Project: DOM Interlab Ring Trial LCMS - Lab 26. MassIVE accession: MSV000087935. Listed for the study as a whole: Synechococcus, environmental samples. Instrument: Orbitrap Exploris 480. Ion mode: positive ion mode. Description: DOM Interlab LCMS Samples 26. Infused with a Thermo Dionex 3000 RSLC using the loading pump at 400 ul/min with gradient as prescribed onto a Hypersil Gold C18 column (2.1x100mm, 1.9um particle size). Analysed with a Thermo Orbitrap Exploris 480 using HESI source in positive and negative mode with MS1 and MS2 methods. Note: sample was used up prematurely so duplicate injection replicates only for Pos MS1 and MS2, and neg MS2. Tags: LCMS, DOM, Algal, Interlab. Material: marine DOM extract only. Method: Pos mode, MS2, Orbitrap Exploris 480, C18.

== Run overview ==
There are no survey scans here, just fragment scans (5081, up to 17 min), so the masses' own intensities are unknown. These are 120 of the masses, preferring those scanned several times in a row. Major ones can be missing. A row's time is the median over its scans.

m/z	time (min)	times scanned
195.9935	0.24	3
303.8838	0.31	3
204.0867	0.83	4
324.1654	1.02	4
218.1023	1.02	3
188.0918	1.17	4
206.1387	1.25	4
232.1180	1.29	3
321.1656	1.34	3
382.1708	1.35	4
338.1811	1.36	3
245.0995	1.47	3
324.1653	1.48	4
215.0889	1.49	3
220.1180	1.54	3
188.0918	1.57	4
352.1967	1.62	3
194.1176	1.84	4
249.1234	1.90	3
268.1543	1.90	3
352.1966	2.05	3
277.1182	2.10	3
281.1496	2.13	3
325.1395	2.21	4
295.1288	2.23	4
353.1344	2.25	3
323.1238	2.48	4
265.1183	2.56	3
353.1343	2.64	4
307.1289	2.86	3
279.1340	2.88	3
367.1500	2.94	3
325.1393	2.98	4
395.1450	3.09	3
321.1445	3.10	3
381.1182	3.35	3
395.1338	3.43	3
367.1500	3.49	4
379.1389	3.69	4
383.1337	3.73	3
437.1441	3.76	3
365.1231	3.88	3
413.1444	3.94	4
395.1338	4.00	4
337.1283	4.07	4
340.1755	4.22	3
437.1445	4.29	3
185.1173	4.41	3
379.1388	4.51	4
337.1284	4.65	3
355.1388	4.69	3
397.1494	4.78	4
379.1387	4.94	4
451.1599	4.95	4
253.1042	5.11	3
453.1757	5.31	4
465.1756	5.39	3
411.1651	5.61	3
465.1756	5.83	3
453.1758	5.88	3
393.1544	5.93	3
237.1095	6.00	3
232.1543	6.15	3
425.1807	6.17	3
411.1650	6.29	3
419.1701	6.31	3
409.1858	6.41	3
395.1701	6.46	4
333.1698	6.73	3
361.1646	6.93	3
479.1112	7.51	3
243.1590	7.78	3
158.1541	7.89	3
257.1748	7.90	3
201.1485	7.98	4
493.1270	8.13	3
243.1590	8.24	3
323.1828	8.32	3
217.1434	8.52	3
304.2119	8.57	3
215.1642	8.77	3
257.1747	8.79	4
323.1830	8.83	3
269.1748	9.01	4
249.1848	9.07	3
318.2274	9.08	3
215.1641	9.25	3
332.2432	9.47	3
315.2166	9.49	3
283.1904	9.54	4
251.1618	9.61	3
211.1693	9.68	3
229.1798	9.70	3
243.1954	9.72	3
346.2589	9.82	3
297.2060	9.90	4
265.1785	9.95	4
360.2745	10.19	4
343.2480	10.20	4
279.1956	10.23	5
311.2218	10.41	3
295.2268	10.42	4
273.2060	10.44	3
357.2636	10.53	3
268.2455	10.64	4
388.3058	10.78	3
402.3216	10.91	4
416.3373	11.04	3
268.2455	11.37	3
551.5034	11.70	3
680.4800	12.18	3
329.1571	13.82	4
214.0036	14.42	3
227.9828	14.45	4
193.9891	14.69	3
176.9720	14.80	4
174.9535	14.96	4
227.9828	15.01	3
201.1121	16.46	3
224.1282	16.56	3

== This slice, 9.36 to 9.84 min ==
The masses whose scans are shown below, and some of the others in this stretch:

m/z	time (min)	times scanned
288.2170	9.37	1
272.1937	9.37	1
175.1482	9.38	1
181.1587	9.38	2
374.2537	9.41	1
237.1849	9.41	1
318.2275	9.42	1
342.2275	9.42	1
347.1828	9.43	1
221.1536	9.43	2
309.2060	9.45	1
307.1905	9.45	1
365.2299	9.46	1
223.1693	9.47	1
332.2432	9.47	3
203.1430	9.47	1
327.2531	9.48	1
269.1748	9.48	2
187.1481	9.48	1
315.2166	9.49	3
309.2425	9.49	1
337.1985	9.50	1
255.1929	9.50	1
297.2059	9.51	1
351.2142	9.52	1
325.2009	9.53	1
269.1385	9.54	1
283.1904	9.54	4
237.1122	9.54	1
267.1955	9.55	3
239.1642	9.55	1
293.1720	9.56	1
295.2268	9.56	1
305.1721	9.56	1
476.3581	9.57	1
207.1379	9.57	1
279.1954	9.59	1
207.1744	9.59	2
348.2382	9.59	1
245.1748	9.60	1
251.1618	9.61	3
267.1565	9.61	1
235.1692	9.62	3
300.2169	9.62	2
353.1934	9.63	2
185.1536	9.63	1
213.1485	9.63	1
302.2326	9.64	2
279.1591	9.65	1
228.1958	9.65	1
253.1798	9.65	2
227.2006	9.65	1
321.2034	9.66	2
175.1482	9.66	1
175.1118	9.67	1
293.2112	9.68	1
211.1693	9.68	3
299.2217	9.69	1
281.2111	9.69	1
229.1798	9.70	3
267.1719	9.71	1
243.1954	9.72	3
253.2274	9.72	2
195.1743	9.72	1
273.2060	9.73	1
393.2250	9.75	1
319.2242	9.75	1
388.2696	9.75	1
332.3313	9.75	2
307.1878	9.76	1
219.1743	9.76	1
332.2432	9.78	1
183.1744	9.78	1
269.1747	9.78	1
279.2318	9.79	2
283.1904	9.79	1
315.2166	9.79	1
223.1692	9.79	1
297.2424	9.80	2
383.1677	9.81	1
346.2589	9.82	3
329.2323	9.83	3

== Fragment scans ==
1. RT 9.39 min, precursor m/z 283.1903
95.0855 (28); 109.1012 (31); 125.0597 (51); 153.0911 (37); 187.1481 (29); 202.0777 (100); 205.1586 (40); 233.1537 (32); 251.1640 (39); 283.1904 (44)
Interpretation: The ion is C16H27O4+.
Peak formulas, by exact mass:
  283.1904 C16H27O4+ (precursor)
  251.1640 C15H23O3+ (loss of CH4O)
  233.1537 C15H21O2+
  205.1586 C14H21O+ (loss of C2H6O3)
  187.1481 C14H19+
  153.0911 C9H13O2+
  125.0597 C7H9O2+
  109.1012 C8H13+
  95.0855 C7H11+

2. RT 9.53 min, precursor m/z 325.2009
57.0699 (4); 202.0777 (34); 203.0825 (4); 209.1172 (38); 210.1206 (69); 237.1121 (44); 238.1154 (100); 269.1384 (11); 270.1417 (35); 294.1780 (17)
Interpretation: Best ion formula, uncertain: C18H29O5+. This scan alone may not settle the call. Much of the strong signal is not assigned to this ion.

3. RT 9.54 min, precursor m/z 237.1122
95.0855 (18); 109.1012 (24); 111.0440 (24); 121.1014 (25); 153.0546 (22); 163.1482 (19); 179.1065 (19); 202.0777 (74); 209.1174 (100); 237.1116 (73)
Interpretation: Best ion formula, uncertain: C13H17O4+. The call may need more than this one scan.
Peak formulas, by exact mass:
  237.1116 C13H17O4+ (precursor)
  209.1174 C12H17O3+ (loss of CO)
  179.1065 C11H15O2+ (loss of C2H2O2)
  153.0546 C8H9O3+ (loss of C5H8O)
  121.1014 C9H13+
  111.0440 C6H7O2+
  109.1012 C8H13+
  95.0855 C7H11+

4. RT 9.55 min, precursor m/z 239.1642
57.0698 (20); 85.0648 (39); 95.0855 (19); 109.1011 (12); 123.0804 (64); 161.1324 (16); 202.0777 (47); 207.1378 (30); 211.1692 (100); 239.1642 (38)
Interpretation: C14H23O3+; most likely C14H22O3 as [M+H]+. No structure assigned.
Peak formulas, by exact mass:
  239.1642 C14H23O3+ (precursor)
  211.1692 C13H23O2+ (loss of CO)
  207.1378 C13H19O2+ (loss of CH4O)
  161.1324 C12H17+ (loss of C2H6O3)
  109.1011 C8H13+
  95.0855 C7H11+
  85.0648 C5H9O+
  57.0698 C4H9+

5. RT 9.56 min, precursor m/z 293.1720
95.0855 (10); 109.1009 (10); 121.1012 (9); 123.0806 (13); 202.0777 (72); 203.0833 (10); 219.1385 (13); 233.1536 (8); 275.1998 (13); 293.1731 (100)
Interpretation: The ion is C15H26NaO4+. Another ion of the same compound would help confirm this.

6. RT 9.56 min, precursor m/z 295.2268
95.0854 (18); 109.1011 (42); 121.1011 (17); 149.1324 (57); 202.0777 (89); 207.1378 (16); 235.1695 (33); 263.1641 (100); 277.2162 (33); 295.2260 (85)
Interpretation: The ion is C18H31O3+.
Peak formulas, by exact mass:
  295.2260 C18H31O3+ (precursor)
  277.2162 C18H29O2+ (loss of H2O)
  235.1695 C15H23O2+ (loss of C3H8O)
  207.1378 C13H19O2+ (loss of C5H12O)
  149.1324 C11H17+
  121.1011 C9H13+
  109.1011 C8H13+
  95.0854 C7H11+

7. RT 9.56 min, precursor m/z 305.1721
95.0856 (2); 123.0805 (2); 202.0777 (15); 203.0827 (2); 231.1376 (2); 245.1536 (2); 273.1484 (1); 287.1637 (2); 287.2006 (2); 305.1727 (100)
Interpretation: The ion is C16H26NaO4+. Another ion of the same compound would help confirm this.

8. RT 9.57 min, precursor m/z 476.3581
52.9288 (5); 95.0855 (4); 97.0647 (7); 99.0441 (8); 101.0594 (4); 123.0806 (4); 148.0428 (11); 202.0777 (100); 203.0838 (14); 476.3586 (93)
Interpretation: Fragments with one fitting formula: 99.0441 C5H7O2+, 97.0647 C6H9O+.

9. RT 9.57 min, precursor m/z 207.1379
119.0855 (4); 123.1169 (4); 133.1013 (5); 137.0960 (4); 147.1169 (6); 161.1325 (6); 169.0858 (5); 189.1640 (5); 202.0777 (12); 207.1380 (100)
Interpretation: The ion is C13H19O2+.
Peak formulas, by exact mass:
  207.1380 C13H19O2+ (precursor)
  161.1325 C12H17+ (loss of CH2O2)
  147.1169 C11H15+ (loss of C2H4O2)
  137.0960 C9H13O+ (loss of C4H6O)
  133.1013 C10H13+ (loss of C3H6O2)
  123.1169 C9H15+ (loss of C4H4O2)
  119.0855 C9H11+ (loss of C4H8O2)

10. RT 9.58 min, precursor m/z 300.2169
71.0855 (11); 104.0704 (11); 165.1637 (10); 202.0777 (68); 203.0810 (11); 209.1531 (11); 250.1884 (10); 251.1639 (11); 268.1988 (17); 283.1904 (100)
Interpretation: C16H30NO4+; most likely C16H26O4 as [M+NH4]+. No structure assigned.
Peak formulas, by exact mass:
  283.1904 C16H27O4+ (loss of NH3)
  251.1639 C15H23O3+
  209.1531 C13H21O2+ (loss of C3H9NO2)
  165.1637 C12H21+
  71.0855 C5H11+

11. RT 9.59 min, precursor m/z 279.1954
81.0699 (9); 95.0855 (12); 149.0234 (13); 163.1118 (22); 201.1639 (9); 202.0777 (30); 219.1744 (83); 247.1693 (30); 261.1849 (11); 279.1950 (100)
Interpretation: The ion is C17H27O3+.
Peak formulas, by exact mass:
  279.1950 C17H27O3+ (precursor)
  261.1849 C17H25O2+ (loss of H2O)
  247.1693 C16H23O2+ (loss of CH4O)
  219.1744 C15H23O+ (loss of C2H4O2)
  201.1639 C15H21+ (loss of C2H6O3)
  163.1118 C11H15O+
  95.0855 C7H11+
  81.0699 C6H9+

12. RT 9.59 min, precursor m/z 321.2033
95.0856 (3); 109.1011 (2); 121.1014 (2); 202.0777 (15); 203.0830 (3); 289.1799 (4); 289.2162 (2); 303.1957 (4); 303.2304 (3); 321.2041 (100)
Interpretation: Best ion formula, uncertain: C17H30NaO4+. Another ion of the same compound would help confirm this.

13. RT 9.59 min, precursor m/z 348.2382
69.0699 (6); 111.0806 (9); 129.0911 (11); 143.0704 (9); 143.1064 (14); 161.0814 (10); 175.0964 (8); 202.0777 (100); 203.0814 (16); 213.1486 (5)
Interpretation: The ion is C17H34NO6+. This scan alone may not settle the call. Much of the strong signal is not assigned to this ion.

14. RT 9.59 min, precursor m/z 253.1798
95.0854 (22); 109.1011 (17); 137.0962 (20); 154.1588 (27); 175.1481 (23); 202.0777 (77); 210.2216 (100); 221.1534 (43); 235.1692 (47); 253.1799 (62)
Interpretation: C15H25O3+; most likely C15H24O3 as [M+H]+. No structure assigned.
Peak formulas, by exact mass:
  253.1799 C15H25O3+ (precursor)
  235.1692 C15H23O2+ (loss of H2O)
  221.1534 C14H21O2+ (loss of CH4O)
  175.1481 C13H19+ (loss of C2H6O3)
  137.0962 C9H13O+
  109.1011 C8H13+
  95.0854 C7H11+

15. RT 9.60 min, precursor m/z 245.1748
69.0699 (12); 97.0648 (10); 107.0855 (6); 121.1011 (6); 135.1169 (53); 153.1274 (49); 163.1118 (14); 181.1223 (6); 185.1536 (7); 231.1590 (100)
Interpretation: C13H25O4+; most likely C13H24O4 as [M+H]+. No structure assigned. Likely class: Fatty Acyls.
Peak formulas, by exact mass:
  231.1590 C12H23O4+ (loss of CH2)
  185.1536 C11H21O2+ (loss of C2H4O2)
  181.1223 C11H17O2+
  163.1118 C11H15O+
  153.1274 C10H17O+ (loss of C3H8O3)
  135.1169 C10H15+
  121.1011 C9H13+
  107.0855 C8H11+
  97.0648 C6H9O+
  69.0699 C5H9+
Ranked candidates for C13H24O4 [M+H]+:
  14% Dimethyl undecanedioate, COC(=O)CCCCCCCCCC(=O)OC
  4% 12-methoxy-12-oxododecanoic acid, COC(=O)CCCCCCCCCCC(=O)O
  82% other

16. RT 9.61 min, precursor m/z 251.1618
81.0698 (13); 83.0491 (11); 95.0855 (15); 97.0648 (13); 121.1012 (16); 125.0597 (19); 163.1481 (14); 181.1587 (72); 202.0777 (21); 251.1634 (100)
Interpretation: Fragments with one fitting formula: 97.0648 C6H9O+, 95.0855 C7H11+, 83.0491 C5H7O+, 81.0698 C6H9+. Tentative formulas, best first: C13H24NaO3+, score 0.16.

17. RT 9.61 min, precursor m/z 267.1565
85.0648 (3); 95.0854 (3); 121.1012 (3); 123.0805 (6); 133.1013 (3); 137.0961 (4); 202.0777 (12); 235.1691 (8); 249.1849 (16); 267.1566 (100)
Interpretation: Appears at about the same time as scan 15, and the two masses fit one molecule, C13H24O4, as [M+H]+ there and [M+Na]+ here. So this ion is probably C13H24NaO4+.
Peak formulas, by exact mass:
  267.1566 C13H24NaO4+ (precursor)
  137.0961 C9H13O+
  133.1013 C10H13+
  121.1012 C9H13+
  95.0854 C7H11+
  85.0648 C5H9O+

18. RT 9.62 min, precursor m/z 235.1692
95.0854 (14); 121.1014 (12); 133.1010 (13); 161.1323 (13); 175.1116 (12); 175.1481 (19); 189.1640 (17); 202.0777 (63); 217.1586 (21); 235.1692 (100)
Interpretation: The ion is C15H23O2+.
Peak formulas, by exact mass:
  235.1692 C15H23O2+ (precursor)
  217.1586 C15H21O+ (loss of H2O)
  189.1640 C14H21+ (loss of CH2O2)
  175.1481 C13H19+ (loss of C2H4O2)
  175.1116 C12H15O+ (loss of C3H8O)
  161.1323 C12H17+ (loss of C3H6O2)
  133.1010 C10H13+
  121.1014 C9H13+
  95.0854 C7H11+

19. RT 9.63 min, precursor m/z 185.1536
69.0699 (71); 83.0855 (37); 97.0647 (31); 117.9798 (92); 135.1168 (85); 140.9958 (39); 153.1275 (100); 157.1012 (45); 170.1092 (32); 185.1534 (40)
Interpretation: C11H21O2+; most likely C11H20O2 as [M+H]+. No structure assigned.
Peak formulas, by exact mass:
  185.1534 C11H21O2+ (precursor)
  153.1275 C10H17O+ (loss of CH4O)
  135.1168 C10H15+
  97.0647 C6H9O+ (loss of C5H12O)
  83.0855 C6H11+
  69.0699 C5H9+

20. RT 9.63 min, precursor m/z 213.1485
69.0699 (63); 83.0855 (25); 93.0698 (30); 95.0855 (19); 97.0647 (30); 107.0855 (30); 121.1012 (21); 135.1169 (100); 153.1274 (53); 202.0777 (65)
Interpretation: The ion is C12H21O3+.
Peak formulas, by exact mass:
  153.1274 C10H17O+ (loss of C2H4O2)
  135.1169 C10H15+ (loss of C2H6O3)
  121.1012 C9H13+ (loss of C3H8O3)
  107.0855 C8H11+
  97.0647 C6H9O+
  95.0855 C7H11+
  93.0698 C7H9+
  83.0855 C6H11+
  69.0699 C5H9+

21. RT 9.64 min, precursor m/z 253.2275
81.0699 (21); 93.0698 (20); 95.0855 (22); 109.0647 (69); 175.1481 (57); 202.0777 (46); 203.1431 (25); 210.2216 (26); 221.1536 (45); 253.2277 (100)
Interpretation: Best ion formula, uncertain: C15H29N2O+. Another ion of the same compound would help confirm this.
Peak formulas, by exact mass:
  253.2277 C15H29N2O+ (precursor)
  210.2216 C14H28N+ (loss of HNCO)
  175.1481 C13H19+
  109.0647 C7H9O+
  95.0855 C7H11+
  93.0698 C7H9+
  81.0699 C6H9+

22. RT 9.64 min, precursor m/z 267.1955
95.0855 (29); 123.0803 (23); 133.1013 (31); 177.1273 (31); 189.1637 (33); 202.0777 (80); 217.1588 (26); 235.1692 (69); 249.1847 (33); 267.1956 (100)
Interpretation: The ion is C16H27O3+.
Peak formulas, by exact mass:
  267.1956 C16H27O3+ (precursor)
  249.1847 C16H25O2+ (loss of H2O)
  235.1692 C15H23O2+ (loss of CH4O)
  217.1588 C15H21O+
  189.1637 C14H21+ (loss of C2H6O3)
  177.1273 C12H17O+ (loss of C4H10O2)
  133.1013 C10H13+
  95.0855 C7H11+

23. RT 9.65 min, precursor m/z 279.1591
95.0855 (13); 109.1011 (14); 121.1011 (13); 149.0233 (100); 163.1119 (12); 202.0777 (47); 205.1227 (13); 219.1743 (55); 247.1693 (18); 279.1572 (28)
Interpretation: C16H23O4+; most likely C16H22O4 as [M+H]+. No structure assigned.
Peak formulas, by exact mass:
  279.1572 C16H23O4+ (precursor)
  205.1227 C13H17O2+ (loss of C3H6O2)
  163.1119 C11H15O+
  149.0233 C8H5O3+
  121.1011 C9H13+
  109.1011 C8H13+
  95.0855 C7H11+
Ranked candidates for C16H22O4 [M+H]+:
  16% Dibutyl phthalate, CCCCOC(=O)c1ccccc1C(=O)OCCCC
  10% MEHP, CCCCC(CC)COC(=O)c1ccccc1C(=O)O
  7% Diisobutyl phthalate, CC(C)COC(=O)c1ccccc1C(=O)OCC(C)C
  7% di-sec-butyl phthalate, CCC(C)OC(=O)c1ccccc1C(=O)OC(C)CC
  6% Di-tert-butyl phthalate, CC(C)(C)OC(=O)c1ccccc1C(=O)OC(C)(C)C
  54% other

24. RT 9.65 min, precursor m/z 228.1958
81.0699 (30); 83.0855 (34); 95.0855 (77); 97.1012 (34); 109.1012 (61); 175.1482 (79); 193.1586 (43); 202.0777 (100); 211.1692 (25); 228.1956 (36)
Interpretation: The ion is C13H26NO2+.
Peak formulas, by exact mass:
  228.1956 C13H26NO2+ (precursor)
  211.1692 C13H23O2+ (loss of NH3)
  193.1586 C13H21O+ (loss of H2O + NH3)
  175.1482 C13H19+ (loss of 2 H2O + NH3)
  109.1012 C8H13+
  97.1012 C7H13+
  95.0855 C7H11+
  83.0855 C6H11+
  81.0699 C6H9+

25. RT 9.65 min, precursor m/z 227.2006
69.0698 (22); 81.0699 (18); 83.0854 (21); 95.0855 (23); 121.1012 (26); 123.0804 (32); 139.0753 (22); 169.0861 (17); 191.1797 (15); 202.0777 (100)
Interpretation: C14H27O2+; most likely C14H26O2 as [M+H]+. No structure assigned.
Peak formulas, by exact mass:
  191.1797 C14H23+ (loss of 2 H2O)
  121.1012 C9H13+
  95.0855 C7H11+
  83.0854 C6H11+
  81.0699 C6H9+
  69.0698 C5H9+

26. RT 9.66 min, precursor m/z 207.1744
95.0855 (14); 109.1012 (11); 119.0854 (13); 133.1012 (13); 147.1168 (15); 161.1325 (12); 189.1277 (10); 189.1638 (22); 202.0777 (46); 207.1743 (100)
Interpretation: The ion is C14H23O+.
Peak formulas, by exact mass:
  207.1743 C14H23O+ (precursor)
  189.1638 C14H21+ (loss of H2O)
  161.1325 C12H17+ (loss of C2H6O)
  147.1168 C11H15+ (loss of C3H8O)
  133.1012 C10H13+ (loss of C4H10O)
  119.0854 C9H11+ (loss of C5H12O)
  109.1012 C8H13+ (loss of C6H10O)
  95.0855 C7H11+

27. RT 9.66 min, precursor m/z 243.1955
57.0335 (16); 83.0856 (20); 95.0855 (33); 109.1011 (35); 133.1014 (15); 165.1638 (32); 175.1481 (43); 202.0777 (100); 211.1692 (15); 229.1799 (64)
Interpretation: C14H27O3+; most likely C14H26O3 as [M+H]+. No structure assigned.
Peak formulas, by exact mass:
  229.1799 C13H25O3+ (loss of CH2)
  211.1692 C13H23O2+ (loss of CH4O)
  175.1481 C13H19+
  165.1638 C12H21+ (loss of C2H6O3)
  133.1014 C10H13+
  109.1011 C8H13+
  95.0855 C7H11+
  83.0856 C6H11+
  57.0335 C3H5O+
Ranked candidates for C14H26O3 [M+H]+:
  13% methyl 11-oxotridecanoate, CCC(=O)CCCCCCCCCC(=O)OC
  87% other

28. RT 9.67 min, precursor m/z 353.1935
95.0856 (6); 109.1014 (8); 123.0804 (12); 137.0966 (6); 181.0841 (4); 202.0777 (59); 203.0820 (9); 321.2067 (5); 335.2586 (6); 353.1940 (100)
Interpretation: Best ion formula, uncertain: C17H30NaO6+. Another ion of the same compound would help confirm this.

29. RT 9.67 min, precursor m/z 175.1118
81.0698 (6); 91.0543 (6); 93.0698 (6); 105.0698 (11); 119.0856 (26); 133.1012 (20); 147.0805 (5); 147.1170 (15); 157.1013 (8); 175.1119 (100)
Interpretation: The ion is C12H15O+.
Peak formulas, by exact mass:
  175.1119 C12H15O+ (precursor)
  157.1013 C12H13+ (loss of H2O)
  147.1170 C11H15+ (loss of CO)
  147.0805 C10H11O+ (loss of C2H4)
  133.1012 C10H13+ (loss of C2H2O)
  119.0856 C9H11+ (loss of C3H4O)
  105.0698 C8H9+ (loss of C4H6O)
  93.0698 C7H9+ (loss of C5H6O)
  91.0543 C7H7+ (loss of C5H8O)
  81.0698 C6H9+ (loss of C6H6O)

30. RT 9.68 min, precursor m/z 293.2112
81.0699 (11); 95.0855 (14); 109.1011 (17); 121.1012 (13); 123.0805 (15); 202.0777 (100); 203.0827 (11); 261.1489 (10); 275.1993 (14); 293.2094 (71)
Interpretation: The ion is C18H29O3+.

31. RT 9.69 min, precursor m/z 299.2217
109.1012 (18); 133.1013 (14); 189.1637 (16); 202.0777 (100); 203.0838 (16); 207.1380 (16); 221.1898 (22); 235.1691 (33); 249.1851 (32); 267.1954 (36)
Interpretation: C17H31O4+; most likely C17H30O4 as [M+H]+. No structure assigned.
Peak formulas, by exact mass:
  267.1954 C16H27O3+ (loss of CH4O)
  249.1851 C16H25O2+
  235.1691 C15H23O2+
  221.1898 C15H25O+ (loss of C2H6O3)
  189.1637 C14H21+
  133.1013 C10H13+
  109.1012 C8H13+

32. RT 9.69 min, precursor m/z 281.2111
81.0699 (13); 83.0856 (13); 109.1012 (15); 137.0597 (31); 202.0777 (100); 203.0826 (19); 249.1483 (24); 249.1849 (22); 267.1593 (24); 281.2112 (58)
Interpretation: C17H29O3+; most likely C17H28O3 as [M+H]+. No structure assigned.

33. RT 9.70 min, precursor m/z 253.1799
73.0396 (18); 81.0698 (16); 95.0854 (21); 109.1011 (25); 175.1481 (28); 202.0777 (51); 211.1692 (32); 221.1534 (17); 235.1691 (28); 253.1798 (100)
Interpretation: C15H25O3+; most likely C15H24O3 as [M+H]+. No structure assigned.
Peak formulas, by exact mass:
  253.1798 C15H25O3+ (precursor)
  235.1691 C15H23O2+ (loss of H2O)
  221.1534 C14H21O2+ (loss of CH4O)
  211.1692 C13H23O2+ (loss of C2H2O)
  175.1481 C13H19+ (loss of C2H6O3)
  109.1011 C8H13+
  95.0854 C7H11+
  81.0698 C6H9+

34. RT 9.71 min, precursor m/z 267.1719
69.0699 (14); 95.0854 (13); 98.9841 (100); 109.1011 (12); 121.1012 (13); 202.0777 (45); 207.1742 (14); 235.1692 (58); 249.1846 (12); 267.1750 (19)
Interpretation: [M+H]+ of C12H27O4P; best candidate, uncertain: Tributyl phosphate, CCCCOP(=O)(OCCCC)OCCCC. This scan alone may not settle the call.
Peak formulas, by exact mass:
  267.1750 C12H28O4P+ (precursor)
  121.1012 C9H13+
  109.1011 C8H13+
  98.9841 H4O4P+
  95.0854 C7H11+
  69.0699 C5H9+
Ranked candidates for C12H27O4P [M+H]+:
  53% Tributyl phosphate, CCCCOP(=O)(OCCCC)OCCCC
  4% Triisobutyl phosphate, CC(C)COP(=O)(OCC(C)C)OCC(C)C
  43% other

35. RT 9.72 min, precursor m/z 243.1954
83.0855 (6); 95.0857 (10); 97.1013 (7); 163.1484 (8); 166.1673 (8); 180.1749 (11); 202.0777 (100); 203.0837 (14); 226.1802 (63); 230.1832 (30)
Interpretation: C14H27O3+; most likely C14H26O3 as [M+H]+. No structure assigned. Much of the strong signal is not assigned to this ion.

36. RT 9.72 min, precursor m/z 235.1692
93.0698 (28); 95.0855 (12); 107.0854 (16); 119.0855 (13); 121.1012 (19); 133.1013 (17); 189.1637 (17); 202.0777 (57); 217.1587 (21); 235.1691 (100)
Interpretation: C15H23O2+; most likely C15H22O2 as [M+H]+. No structure assigned.
Peak formulas, by exact mass:
  235.1691 C15H23O2+ (precursor)
  217.1587 C15H21O+ (loss of H2O)
  189.1637 C14H21+ (loss of CH2O2)
  133.1013 C10H13+
  121.1012 C9H13+
  119.0855 C9H11+
  107.0854 C8H11+
  95.0855 C7H11+
  93.0698 C7H9+
Ranked candidates for C15H22O2 [M+H]+:
  16% Valerenic acid, CC(=CC1CCC(C)C2CCC(C)=C12)C(=O)O
  7% Zizanoic acid, C=C1C2CCC(C(=O)O)C23CCC(C3)C1(C)C
  4% 9-phenyl nonanoic acid, O=C(O)CCCCCCCCc1ccccc1
  73% other

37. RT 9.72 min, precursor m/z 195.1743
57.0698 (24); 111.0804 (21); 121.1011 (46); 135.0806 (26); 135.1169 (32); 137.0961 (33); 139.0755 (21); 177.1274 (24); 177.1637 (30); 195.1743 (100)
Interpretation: The ion is C13H23O+.
Peak formulas, by exact mass:
  195.1743 C13H23O+ (precursor)
  177.1637 C13H21+ (loss of H2O)
  137.0961 C9H13O+ (loss of C4H10)
  135.1169 C10H15+ (loss of C3H8O)
  121.1011 C9H13+ (loss of C4H10O)
  111.0804 C7H11O+ (loss of C6H12)
  57.0698 C4H9+

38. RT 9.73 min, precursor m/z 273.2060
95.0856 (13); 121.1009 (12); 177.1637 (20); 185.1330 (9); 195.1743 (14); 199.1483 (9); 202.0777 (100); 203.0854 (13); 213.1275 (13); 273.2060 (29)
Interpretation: The ion is C15H29O4+.

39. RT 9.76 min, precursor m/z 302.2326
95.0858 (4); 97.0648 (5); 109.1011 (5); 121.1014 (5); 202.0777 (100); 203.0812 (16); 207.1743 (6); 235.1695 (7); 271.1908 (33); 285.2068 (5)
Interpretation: C16H32NO4+; most likely C16H28O4 as [M+NH4]+. No structure assigned. Much of the strong signal is not assigned to this ion.

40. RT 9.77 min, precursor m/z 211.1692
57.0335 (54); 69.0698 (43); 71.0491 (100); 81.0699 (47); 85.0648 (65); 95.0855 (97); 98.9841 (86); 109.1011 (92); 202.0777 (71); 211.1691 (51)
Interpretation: The ion is C13H23O2+.
Peak formulas, by exact mass:
  211.1691 C13H23O2+ (precursor)
  109.1011 C8H13+
  95.0855 C7H11+
  85.0648 C5H9O+
  81.0699 C6H9+
  71.0491 C4H7O+
  69.0698 C5H9+
  57.0335 C3H5O+

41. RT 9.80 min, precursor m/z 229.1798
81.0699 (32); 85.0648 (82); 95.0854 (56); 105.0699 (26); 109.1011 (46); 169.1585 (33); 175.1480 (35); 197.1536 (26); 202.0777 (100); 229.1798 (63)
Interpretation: C13H25O3+; most likely C13H24O3 as [M+H]+. No structure assigned.
Peak formulas, by exact mass:
  229.1798 C13H25O3+ (precursor)
  197.1536 C12H21O2+ (loss of CH4O)
  175.1480 C13H19+ (loss of 3 H2O)
  169.1585 C11H21O+ (loss of C2H4O2)
  109.1011 C8H13+
  105.0699 C8H9+
  95.0854 C7H11+
  85.0648 C5H9O+
  81.0699 C6H9+

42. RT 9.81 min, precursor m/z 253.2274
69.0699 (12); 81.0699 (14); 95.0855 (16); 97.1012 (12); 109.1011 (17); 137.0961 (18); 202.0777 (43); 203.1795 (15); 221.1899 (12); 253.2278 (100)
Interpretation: Best ion formula, uncertain: C15H29N2O+. The call may need more than this one scan.
Peak formulas, by exact mass:
  253.2278 C15H29N2O+ (precursor)
  137.0961 C9H13O+
  109.1011 C8H13+
  97.1012 C7H13+
  95.0855 C7H11+
  81.0699 C6H9+
  69.0699 C5H9+

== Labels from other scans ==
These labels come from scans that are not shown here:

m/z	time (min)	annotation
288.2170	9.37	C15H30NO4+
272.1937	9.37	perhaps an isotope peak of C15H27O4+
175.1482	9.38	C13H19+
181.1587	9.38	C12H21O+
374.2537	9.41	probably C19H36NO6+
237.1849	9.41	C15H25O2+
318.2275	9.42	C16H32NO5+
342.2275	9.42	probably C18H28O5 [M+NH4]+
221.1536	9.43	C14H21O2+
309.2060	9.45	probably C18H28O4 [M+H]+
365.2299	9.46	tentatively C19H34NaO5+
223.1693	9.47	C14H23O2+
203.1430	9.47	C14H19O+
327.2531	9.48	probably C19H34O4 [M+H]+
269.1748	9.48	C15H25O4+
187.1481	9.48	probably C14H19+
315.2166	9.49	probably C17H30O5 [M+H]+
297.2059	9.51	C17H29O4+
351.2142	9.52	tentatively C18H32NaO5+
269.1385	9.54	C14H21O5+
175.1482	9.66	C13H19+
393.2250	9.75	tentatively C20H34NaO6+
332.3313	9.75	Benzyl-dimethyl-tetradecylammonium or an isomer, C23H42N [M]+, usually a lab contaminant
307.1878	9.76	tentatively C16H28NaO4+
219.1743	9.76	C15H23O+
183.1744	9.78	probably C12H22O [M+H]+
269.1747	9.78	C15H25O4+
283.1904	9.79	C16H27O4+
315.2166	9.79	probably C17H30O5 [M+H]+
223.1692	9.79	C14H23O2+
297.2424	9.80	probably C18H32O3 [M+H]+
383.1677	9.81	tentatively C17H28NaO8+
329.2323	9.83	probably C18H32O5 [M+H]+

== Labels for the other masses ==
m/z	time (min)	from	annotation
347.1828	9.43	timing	probably [M+Na]+ of the molecule that gives 342.2275 (C18H28O5)
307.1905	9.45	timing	probably [M+H-H2O]+ of the molecule that gives 342.2275 (C18H28O5)
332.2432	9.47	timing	probably [M+NH4]+ of the molecule that gives 315.2166 (C17H30O5)
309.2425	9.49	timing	probably [M+H-H2O]+ of the molecule that gives 327.2531 (C19H34O4)
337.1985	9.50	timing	probably [M+Na]+ of the molecule that gives 315.2166 (C17H30O5)
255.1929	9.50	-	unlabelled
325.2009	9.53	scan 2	tentatively C18H29O5+ (the spectrum may be mixed)
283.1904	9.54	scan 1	C16H27O4+
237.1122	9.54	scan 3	tentatively C13H17O4+
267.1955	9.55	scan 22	C16H27O3+
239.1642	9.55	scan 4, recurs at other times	probably C14H22O3 [M+H]+ (perhaps background, or a peak's tail)
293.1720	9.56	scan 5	probably C15H26NaO4+
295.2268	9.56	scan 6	C18H31O3+
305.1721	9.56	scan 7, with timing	probably [M+Na]+ of the molecule that gives 300.2169 (C16H26O4)
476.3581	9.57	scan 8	unlabelled
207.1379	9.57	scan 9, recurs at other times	C13H19O2+ (perhaps background, or a peak's tail)
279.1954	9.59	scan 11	C17H27O3+
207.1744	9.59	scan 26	C14H23O+
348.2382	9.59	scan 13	probably C17H34NO6+ (the spectrum may be mixed)
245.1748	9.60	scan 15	probably C13H24O4 [M+H]+
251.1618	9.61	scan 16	unlabelled
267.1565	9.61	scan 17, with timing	probably [M+Na]+ of the molecule that gives 245.1748 (C13H24O4)
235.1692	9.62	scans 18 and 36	probably C15H22O2 [M+H]+
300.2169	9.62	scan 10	probably C16H26O4 [M+NH4]+
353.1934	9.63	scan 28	tentatively C17H30NaO6+
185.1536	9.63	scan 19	probably C11H20O2 [M+H]+
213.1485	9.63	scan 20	C12H21O3+
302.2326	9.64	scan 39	probably C16H28O4 [M+NH4]+ (the spectrum may be mixed)
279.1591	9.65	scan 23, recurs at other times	probably C16H22O4 [M+H]+ (perhaps background, or a peak's tail)
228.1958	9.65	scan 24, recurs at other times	C13H26NO2+ (perhaps background, or a peak's tail)
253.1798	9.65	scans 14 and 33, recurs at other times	probably C15H24O3 [M+H]+ (perhaps background, or a peak's tail)
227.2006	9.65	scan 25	probably C14H26O2 [M+H]+
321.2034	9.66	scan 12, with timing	probably [M+Na]+ of the molecule that gives 299.2217 (C17H30O4)
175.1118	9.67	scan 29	C12H15O+
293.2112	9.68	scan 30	probably C18H29O3+
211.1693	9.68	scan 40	C13H23O2+
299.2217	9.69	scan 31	probably C17H30O4 [M+H]+
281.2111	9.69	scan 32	probably C17H28O3 [M+H]+
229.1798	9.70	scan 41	probably C13H24O3 [M+H]+
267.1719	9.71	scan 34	tentatively Tributyl phosphate, C12H27O4P [M+H]+, usually a lab contaminant
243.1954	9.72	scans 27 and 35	probably C14H26O3 [M+H]+
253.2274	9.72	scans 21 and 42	tentatively C15H29N2O+
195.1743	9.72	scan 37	C13H23O+
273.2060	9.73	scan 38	probably C15H29O4+
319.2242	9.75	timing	probably [M+Na]+ of the molecule that gives 297.2424 (C18H32O3)
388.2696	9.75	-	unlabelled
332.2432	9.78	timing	probably [M+NH4]+ of the molecule that gives 315.2166 (C17H30O5)
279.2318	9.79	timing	probably [M+H-H2O]+ of the molecule that gives 297.2424 (C18H32O3)
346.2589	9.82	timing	probably [M+NH4]+ of the molecule that gives 329.2323 (C18H32O5)

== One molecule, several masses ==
- At 9.42 min, 3 masses probably come from one molecule, C18H28O5: 342.2275 [M+NH4]+, 347.1828 [M+Na]+ and 307.1905 [M+H-H2O]+.
- At 9.48 min, 2 masses probably come from one molecule, C19H34O4: 327.2531 [M+H]+ and 309.2425 [M+H-H2O]+.
- At 9.49 min, 3 masses probably come from one molecule, C17H30O5: 315.2166 [M+H]+, 337.1985 [M+Na]+ and 332.2432 [M+NH4]+.
- At 9.60 min, 2 masses probably come from one molecule, C13H24O4: 245.1748 [M+H]+ and 267.1565 [M+Na]+.
- At 9.62 min, 2 masses probably come from one molecule, C16H26O4: 300.2169 [M+NH4]+ and 305.1721 [M+Na]+.
- At 9.69 min, 2 masses probably come from one molecule, C17H30O4: 299.2217 [M+H]+ and 321.2034 [M+Na]+.
- At 9.79 min, 2 masses probably come from one molecule, C17H30O5: 315.2166 [M+H]+ and 332.2432 [M+NH4]+.
- At 9.80 min, 3 masses probably come from one molecule, C18H32O3: 297.2424 [M+H]+, 319.2242 [M+Na]+ and 279.2318 [M+H-H2O]+.
- At 9.83 min, 2 masses probably come from one molecule, C18H32O5: 329.2323 [M+H]+ and 346.2589 [M+NH4]+.